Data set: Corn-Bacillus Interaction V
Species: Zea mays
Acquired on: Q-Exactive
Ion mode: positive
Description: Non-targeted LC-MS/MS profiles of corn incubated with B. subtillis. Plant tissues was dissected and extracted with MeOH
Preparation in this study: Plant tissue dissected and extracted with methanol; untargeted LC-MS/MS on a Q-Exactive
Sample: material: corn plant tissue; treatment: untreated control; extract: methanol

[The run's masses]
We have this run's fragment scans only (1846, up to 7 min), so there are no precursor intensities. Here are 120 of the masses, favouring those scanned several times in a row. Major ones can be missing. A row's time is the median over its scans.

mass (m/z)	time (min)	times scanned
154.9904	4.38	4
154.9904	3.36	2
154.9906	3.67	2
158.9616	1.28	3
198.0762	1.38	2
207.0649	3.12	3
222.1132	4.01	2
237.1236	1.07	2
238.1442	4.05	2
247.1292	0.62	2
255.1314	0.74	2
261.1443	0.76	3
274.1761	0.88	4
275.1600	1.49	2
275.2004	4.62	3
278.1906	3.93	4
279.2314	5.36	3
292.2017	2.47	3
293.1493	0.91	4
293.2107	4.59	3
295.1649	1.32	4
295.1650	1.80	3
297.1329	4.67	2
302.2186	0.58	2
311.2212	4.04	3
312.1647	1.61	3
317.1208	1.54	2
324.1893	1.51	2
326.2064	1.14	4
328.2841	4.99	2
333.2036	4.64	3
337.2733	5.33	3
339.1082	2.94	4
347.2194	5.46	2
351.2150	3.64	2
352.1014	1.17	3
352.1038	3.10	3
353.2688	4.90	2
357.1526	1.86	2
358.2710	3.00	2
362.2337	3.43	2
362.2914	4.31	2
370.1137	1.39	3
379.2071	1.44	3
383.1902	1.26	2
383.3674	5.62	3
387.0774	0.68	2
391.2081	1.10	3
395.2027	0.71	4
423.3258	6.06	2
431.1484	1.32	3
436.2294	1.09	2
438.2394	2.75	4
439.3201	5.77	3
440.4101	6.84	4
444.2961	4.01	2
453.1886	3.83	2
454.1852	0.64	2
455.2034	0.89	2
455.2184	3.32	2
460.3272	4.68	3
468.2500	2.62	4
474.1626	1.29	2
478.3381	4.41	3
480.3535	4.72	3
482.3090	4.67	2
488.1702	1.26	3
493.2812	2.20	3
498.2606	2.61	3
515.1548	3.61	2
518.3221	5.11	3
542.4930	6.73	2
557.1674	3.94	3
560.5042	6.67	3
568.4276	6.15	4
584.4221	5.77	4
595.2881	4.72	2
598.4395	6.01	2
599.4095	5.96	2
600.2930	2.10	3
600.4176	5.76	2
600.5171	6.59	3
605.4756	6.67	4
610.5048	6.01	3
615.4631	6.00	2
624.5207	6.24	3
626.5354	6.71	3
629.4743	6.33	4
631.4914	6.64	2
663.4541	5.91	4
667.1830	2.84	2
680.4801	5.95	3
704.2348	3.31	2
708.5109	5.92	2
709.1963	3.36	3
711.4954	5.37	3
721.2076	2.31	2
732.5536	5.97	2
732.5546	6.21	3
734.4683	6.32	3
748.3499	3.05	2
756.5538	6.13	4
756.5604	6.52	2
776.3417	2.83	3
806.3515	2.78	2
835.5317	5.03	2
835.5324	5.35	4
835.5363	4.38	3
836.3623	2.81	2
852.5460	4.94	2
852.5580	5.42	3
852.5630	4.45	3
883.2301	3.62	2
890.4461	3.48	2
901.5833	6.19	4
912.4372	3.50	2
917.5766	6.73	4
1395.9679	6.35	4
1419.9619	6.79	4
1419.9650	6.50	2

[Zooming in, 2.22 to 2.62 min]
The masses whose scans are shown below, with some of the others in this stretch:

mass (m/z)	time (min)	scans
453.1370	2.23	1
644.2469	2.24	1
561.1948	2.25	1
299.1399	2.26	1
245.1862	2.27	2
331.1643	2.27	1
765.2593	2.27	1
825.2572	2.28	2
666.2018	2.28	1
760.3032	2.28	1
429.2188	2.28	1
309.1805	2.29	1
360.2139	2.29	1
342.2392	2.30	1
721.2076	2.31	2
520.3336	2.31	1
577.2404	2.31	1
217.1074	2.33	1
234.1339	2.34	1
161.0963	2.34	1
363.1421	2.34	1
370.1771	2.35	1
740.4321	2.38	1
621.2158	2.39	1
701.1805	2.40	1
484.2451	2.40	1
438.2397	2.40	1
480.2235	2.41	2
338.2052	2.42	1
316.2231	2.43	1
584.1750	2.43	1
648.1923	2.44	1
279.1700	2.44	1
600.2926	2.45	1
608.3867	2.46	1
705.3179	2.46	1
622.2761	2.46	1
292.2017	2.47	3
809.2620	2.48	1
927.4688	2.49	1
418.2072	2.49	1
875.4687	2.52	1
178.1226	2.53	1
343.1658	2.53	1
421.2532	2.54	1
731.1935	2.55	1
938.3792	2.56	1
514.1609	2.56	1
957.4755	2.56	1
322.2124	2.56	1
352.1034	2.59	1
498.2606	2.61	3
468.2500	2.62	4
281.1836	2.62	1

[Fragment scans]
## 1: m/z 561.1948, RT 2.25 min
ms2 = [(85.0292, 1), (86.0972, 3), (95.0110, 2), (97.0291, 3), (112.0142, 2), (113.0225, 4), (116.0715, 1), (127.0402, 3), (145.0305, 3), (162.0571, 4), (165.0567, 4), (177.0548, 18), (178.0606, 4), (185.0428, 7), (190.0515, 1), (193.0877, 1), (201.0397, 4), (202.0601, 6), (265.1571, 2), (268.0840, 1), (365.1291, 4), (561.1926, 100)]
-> Low-mass fragments fit 116.0715 C5H10NO2+, 97.0291 C5H5O2+, 86.0972 C5H12N+, 85.0292 C4H5O2+.

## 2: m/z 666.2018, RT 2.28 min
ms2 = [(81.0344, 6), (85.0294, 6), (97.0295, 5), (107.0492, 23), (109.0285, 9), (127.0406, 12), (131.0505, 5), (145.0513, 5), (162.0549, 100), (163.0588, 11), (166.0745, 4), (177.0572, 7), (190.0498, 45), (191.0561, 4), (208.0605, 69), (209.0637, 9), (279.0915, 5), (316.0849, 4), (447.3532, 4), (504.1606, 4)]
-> Low-mass fragments fit 85.0294 C4H5O2+, 81.0344 C5H5O+.

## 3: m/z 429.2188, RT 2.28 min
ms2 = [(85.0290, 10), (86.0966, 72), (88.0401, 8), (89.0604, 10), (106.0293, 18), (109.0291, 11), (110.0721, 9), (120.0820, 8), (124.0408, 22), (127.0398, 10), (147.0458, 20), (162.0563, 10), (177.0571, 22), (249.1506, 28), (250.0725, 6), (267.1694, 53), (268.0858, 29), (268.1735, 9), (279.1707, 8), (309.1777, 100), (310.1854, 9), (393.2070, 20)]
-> Low-mass fragments fit 127.0398 C6H7O3+, 109.0291 C6H5O2+, 89.0604 C4H9O2+, 86.0966 C5H12N+, 85.0290 C4H5O2+.

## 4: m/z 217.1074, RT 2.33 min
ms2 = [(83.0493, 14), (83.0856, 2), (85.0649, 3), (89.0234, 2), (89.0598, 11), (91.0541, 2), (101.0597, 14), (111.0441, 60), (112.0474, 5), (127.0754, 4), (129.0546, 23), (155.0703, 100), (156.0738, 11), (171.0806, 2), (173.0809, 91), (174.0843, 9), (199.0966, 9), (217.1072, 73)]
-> Assigned product ions: 173.0809 C8H13O4+, 155.0703 C8H11O3+, 129.0546 C6H9O3+, 111.0441 C6H7O2+. Ion formula C10H17O5+; adduct and structure open. (p = 0.99)

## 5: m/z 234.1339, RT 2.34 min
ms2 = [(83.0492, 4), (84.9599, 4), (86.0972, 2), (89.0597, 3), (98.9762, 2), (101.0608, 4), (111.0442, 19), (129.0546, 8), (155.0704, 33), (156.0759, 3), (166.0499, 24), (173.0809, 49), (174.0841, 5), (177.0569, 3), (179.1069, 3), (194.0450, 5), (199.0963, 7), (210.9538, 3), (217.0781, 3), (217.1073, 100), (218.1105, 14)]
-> Peaks explained: 217.1073 C10H17O5+, 173.0809 C8H13O4+, 155.0704 C8H11O3+. Ion formula C10H20NO5+; adduct and structure open. (p = 1.00)

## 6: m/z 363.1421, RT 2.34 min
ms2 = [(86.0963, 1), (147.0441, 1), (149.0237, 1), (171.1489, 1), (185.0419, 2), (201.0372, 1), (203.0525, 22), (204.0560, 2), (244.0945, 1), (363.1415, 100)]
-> Fragment formulas: 203.0525 C6H12NaO6+, 185.0419 C6H10NaO5+. Ion C17H24NaO7+, likely [M+Na]+ of C17H24O7; structure open. (p = 0.96)

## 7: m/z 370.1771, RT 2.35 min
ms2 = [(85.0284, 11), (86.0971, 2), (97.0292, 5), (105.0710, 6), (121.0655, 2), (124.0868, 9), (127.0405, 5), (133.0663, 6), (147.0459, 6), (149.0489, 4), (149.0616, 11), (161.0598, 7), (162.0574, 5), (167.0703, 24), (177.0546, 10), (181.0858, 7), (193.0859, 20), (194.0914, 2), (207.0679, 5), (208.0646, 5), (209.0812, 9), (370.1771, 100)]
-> Low-mass fragments fit 121.0655 C8H9O+, 105.0710 C8H9+, 97.0292 C5H5O2+, 86.0971 C5H12N+, 85.0284 C4H5O2+.

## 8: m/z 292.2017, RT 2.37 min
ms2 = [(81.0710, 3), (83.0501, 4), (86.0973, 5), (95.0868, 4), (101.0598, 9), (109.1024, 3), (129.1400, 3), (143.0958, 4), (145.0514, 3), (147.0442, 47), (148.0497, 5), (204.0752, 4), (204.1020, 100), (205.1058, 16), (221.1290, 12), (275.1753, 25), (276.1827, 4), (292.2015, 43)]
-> Fragment formulas: 275.1753 C16H23N2O2+, 204.1020 C12H14NO2+, 147.0442 C9H7O2+. Ion formula C16H26N3O2+; adduct and structure open. (p = 1.00)

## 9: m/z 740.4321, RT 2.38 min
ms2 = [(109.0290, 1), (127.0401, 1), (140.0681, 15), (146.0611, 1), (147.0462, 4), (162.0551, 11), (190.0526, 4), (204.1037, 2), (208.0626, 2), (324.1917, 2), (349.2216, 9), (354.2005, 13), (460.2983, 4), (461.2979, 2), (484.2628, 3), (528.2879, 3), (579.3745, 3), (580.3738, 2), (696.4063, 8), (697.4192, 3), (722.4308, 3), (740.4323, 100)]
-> Low-mass fragments fit 109.0290 C6H5O2+.

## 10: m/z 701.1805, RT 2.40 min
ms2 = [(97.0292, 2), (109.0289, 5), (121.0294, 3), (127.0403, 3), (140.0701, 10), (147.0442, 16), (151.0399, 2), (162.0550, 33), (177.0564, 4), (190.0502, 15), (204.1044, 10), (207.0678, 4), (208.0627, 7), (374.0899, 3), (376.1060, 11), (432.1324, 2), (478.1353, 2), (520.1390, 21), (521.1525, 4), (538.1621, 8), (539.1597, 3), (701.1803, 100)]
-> Low-mass fragments fit 97.0292 C5H5O2+. Candidate ion formulas, none certain: C43H24F3N4O3+, score 0.26.

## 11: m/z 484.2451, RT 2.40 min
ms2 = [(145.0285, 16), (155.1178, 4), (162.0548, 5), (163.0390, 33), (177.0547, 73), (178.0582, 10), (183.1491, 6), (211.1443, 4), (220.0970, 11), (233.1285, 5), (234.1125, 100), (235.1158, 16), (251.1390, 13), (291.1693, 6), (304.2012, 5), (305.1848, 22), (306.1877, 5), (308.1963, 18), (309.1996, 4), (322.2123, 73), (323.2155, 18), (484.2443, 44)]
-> Assigned product ions: 322.2123 C17H28N3O3+, 234.1125 C13H16NO3+, 177.0547 C10H9O3+. Ion formula C26H34N3O6+; adduct and structure open. (p = 1.00)

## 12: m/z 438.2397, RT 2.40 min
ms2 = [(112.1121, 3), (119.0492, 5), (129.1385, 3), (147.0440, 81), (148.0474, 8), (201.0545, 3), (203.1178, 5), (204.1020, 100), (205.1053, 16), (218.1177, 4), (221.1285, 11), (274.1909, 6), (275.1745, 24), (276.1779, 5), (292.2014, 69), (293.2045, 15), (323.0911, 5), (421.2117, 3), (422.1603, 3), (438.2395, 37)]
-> C25H31N3O4, seen as [M+H]+. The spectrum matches Dicoumaroyl Spermidine, O=C(C=Cc1ccc(O)cc1)NCCCCNCCCNC(=O)C=Cc1ccc(O)cc1 (MSI level 2). Isomers are not excluded. Compound class: Benzene and substituted derivatives.

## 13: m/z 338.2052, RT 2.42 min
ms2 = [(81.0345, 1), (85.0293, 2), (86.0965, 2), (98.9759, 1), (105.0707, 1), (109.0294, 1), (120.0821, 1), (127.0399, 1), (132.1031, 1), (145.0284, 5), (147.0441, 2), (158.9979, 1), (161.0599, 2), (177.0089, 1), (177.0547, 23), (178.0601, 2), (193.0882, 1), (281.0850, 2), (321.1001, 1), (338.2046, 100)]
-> Ion C15H29N3NaO4+, likely [M+Na]+ of C15H29N3O4; structure open. This ion alone may not settle the call. (p = 0.92)

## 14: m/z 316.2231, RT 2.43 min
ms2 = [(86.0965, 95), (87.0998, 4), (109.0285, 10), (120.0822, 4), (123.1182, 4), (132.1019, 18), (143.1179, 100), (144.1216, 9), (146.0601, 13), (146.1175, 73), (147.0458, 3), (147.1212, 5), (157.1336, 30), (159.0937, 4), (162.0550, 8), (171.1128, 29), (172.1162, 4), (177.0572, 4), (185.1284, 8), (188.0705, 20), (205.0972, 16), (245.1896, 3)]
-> Appears at about the same time as scan 13, and together they fit one molecule, C15H29N3O4, as [M+Na]+ there and [M+H]+ here. That would make the ion C15H30N3O4+.

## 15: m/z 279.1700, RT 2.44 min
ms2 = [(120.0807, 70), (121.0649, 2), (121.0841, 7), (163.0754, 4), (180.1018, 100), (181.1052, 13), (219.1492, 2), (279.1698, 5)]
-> Assigned ions: 180.1018 C10H14NO2+, 120.0807 C8H10N+. Ion C15H23N2O3+, likely [M+H]+ of C15H22N2O3; structure open. (p = 0.97). Likely class: Carboxylic acids and derivatives.
Chance of each structure for C15H22N2O3 [M+H]+: COC(=O)C(Cc1ccccc1)NC(=O)C(N)C(C)C: 0.19; not listed: 0.81

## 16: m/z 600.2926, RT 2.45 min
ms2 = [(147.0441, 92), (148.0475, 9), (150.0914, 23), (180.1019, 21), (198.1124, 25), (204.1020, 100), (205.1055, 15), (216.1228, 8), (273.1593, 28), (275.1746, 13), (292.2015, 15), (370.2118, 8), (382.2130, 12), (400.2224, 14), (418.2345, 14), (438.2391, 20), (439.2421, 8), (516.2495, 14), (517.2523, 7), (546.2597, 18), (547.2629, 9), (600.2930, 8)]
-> Assigned ions: 273.1593 C16H21N2O2+, 204.1020 C12H14NO2+, 198.1124 C10H16NO3+, 180.1019 C10H14NO2+, 150.0914 C9H12NO+, 147.0441 C9H7O2+. Ion C31H42N3O9+, likely [M+H]+ of C31H41N3O9; structure open. (p = 0.95).
Chance of each structure for C31H41N3O9 [M+H]+: O=C(C=Cc1ccc(O)cc1)NCCCN(CCCCNCC(=O)C(O)C(O)C(O)CO)C(=O)C=Cc1ccc(O)cc1 (in silico): 0.14; not listed: 0.86

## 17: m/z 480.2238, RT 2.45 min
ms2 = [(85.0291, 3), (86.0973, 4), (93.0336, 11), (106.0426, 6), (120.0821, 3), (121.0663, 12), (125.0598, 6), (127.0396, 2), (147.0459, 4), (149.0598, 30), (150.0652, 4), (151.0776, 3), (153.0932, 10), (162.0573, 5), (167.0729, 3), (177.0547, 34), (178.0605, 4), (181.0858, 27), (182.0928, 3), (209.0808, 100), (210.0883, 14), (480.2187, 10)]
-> Assigned ions: 209.0808 C11H13O4+, 181.0858 C10H13O3+, 177.0547 C10H9O3+, 149.0598 C9H9O2+. Ion C24H34NO9+, likely [M+NH4]+ of C24H30O9; structure open. (p = 0.95)

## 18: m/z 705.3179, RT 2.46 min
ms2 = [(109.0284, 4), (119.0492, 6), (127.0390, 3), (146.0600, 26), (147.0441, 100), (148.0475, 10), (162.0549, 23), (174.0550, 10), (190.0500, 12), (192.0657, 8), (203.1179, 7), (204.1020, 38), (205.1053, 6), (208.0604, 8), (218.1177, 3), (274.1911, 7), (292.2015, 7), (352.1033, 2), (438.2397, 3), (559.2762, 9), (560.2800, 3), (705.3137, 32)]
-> Candidate ion formulas, none certain: C30H49N4O15+, score 0.22.

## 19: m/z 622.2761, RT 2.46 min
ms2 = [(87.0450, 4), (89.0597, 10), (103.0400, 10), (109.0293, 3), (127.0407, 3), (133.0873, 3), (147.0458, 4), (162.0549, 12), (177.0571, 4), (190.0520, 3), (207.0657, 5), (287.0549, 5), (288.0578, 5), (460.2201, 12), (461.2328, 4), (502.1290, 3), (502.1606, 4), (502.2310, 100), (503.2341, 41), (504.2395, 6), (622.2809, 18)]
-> Comes out with scan 16, and the two masses fit one molecule, C31H41N3O9, as [M+H]+ there and [M+Na]+ here. So this ion is probably C31H41N3NaO9+.

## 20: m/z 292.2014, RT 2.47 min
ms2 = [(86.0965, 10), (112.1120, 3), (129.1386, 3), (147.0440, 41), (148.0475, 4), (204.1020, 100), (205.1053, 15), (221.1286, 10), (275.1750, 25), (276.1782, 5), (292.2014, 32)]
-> Assigned ions: 204.1020 C12H14NO2+, 147.0440 C9H7O2+. Ion formula C16H26N3O2+; adduct and structure open. (p = 1.00)

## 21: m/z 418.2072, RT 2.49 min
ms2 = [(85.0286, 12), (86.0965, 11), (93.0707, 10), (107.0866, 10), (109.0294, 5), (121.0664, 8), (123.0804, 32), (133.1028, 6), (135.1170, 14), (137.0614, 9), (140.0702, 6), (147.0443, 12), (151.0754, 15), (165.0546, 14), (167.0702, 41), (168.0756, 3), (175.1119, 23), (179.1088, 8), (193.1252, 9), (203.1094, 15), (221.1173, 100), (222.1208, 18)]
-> Peaks explained: 221.1173 C13H17O3+, 167.0702 C9H11O3+. Ion C19H32NO9+, likely [M+NH4]+ of C19H28O9; structure open. (p = 0.97)

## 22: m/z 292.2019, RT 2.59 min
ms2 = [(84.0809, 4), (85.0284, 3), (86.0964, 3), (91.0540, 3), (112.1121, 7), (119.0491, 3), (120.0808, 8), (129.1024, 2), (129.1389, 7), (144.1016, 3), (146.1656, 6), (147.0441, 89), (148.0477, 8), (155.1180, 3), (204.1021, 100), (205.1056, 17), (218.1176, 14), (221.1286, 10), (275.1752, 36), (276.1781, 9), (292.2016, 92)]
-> Assigned product ions: 204.1021 C12H14NO2+, 147.0441 C9H7O2+. Ion formula C16H26N3O2+; adduct and structure open. (p = 1.00)

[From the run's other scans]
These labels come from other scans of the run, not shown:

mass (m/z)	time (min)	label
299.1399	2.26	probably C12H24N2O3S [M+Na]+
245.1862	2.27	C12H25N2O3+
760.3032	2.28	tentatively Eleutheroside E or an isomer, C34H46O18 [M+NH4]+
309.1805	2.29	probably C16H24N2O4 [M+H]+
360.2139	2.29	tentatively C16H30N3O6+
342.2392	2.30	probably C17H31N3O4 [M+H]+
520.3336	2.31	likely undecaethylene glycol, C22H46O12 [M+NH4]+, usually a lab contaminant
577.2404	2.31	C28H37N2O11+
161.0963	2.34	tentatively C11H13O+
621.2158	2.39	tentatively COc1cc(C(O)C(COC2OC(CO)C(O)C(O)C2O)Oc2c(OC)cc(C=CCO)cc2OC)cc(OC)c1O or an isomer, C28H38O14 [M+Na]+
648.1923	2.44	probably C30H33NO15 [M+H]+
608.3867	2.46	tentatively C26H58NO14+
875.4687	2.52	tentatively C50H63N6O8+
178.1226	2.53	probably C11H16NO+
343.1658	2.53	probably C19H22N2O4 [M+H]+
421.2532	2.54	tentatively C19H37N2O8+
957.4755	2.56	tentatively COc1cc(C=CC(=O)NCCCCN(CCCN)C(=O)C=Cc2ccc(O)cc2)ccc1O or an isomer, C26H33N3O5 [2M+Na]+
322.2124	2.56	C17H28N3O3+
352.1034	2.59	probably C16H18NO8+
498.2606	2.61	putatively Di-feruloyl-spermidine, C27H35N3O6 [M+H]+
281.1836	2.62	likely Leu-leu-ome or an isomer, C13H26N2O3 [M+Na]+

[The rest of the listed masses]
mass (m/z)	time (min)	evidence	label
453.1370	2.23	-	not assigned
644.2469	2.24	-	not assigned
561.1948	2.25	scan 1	not assigned
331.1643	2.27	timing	probably [M+Na]+ of the molecule that gives 309.1805 (C16H24N2O4)
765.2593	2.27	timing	probably [M+Na]+ of the molecule that gives 760.3032 (tentatively Eleutheroside E or an isomer)
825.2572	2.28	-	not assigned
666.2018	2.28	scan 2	not assigned
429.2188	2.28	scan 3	not assigned
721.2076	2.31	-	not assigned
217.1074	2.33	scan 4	C10H17O5+
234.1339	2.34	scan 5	C10H20NO5+
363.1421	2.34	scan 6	probably C17H24O7 [M+Na]+
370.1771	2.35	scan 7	not assigned
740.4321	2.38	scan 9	not assigned
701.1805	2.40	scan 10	not assigned
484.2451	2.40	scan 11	C26H34N3O6+
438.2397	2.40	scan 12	putatively Dicoumaroyl Spermidine, C25H31N3O4 [M+H]+
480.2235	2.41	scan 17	probably C24H30O9 [M+NH4]+
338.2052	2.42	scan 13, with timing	probably [M+Na]+ of the molecule that gives 316.2231 (C15H29N3O4)
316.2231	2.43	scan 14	probably C15H29N3O4 [M+H]+
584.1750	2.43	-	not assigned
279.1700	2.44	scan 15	probably C15H22N2O3 [M+H]+
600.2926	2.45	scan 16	probably C31H41N3O9 [M+H]+
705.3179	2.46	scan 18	not assigned
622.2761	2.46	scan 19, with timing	probably [M+Na]+ of the molecule that gives 600.2926 (C31H41N3O9)
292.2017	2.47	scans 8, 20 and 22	C16H26N3O2+
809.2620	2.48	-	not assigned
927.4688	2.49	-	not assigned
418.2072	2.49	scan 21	probably C19H28O9 [M+NH4]+
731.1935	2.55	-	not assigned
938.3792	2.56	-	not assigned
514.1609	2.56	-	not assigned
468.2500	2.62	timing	probably [M+H]+ of the molecule that gives 957.4755 (C26H33N3O5)

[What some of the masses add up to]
- At 2.28 min, 2 masses probably come from one molecule, tentatively Eleutheroside E or an isomer (C34H46O18): 760.3032 [M+NH4]+ and 765.2593 [M+Na]+.
- At 2.29 min, 2 masses probably come from one molecule, C16H24N2O4: 309.1805 [M+H]+ and 331.1643 [M+Na]+.
- At 2.43 min, 2 masses probably come from one molecule, C15H29N3O4: 316.2231 [M+H]+ and 338.2052 [M+Na]+.
- At 2.45 min, 2 masses probably come from one molecule, C31H41N3O9: 600.2926 [M+H]+ and 622.2761 [M+Na]+.
- At 2.56 min, 2 masses probably come from one molecule, tentatively COc1cc(C=CC(=O)NCCCCN(CCCN)C(=O)C=Cc2ccc(O)cc2)ccc1O or an isomer (C26H33N3O5): 957.4755 [2M+Na]+ and 468.2500 [M+H]+.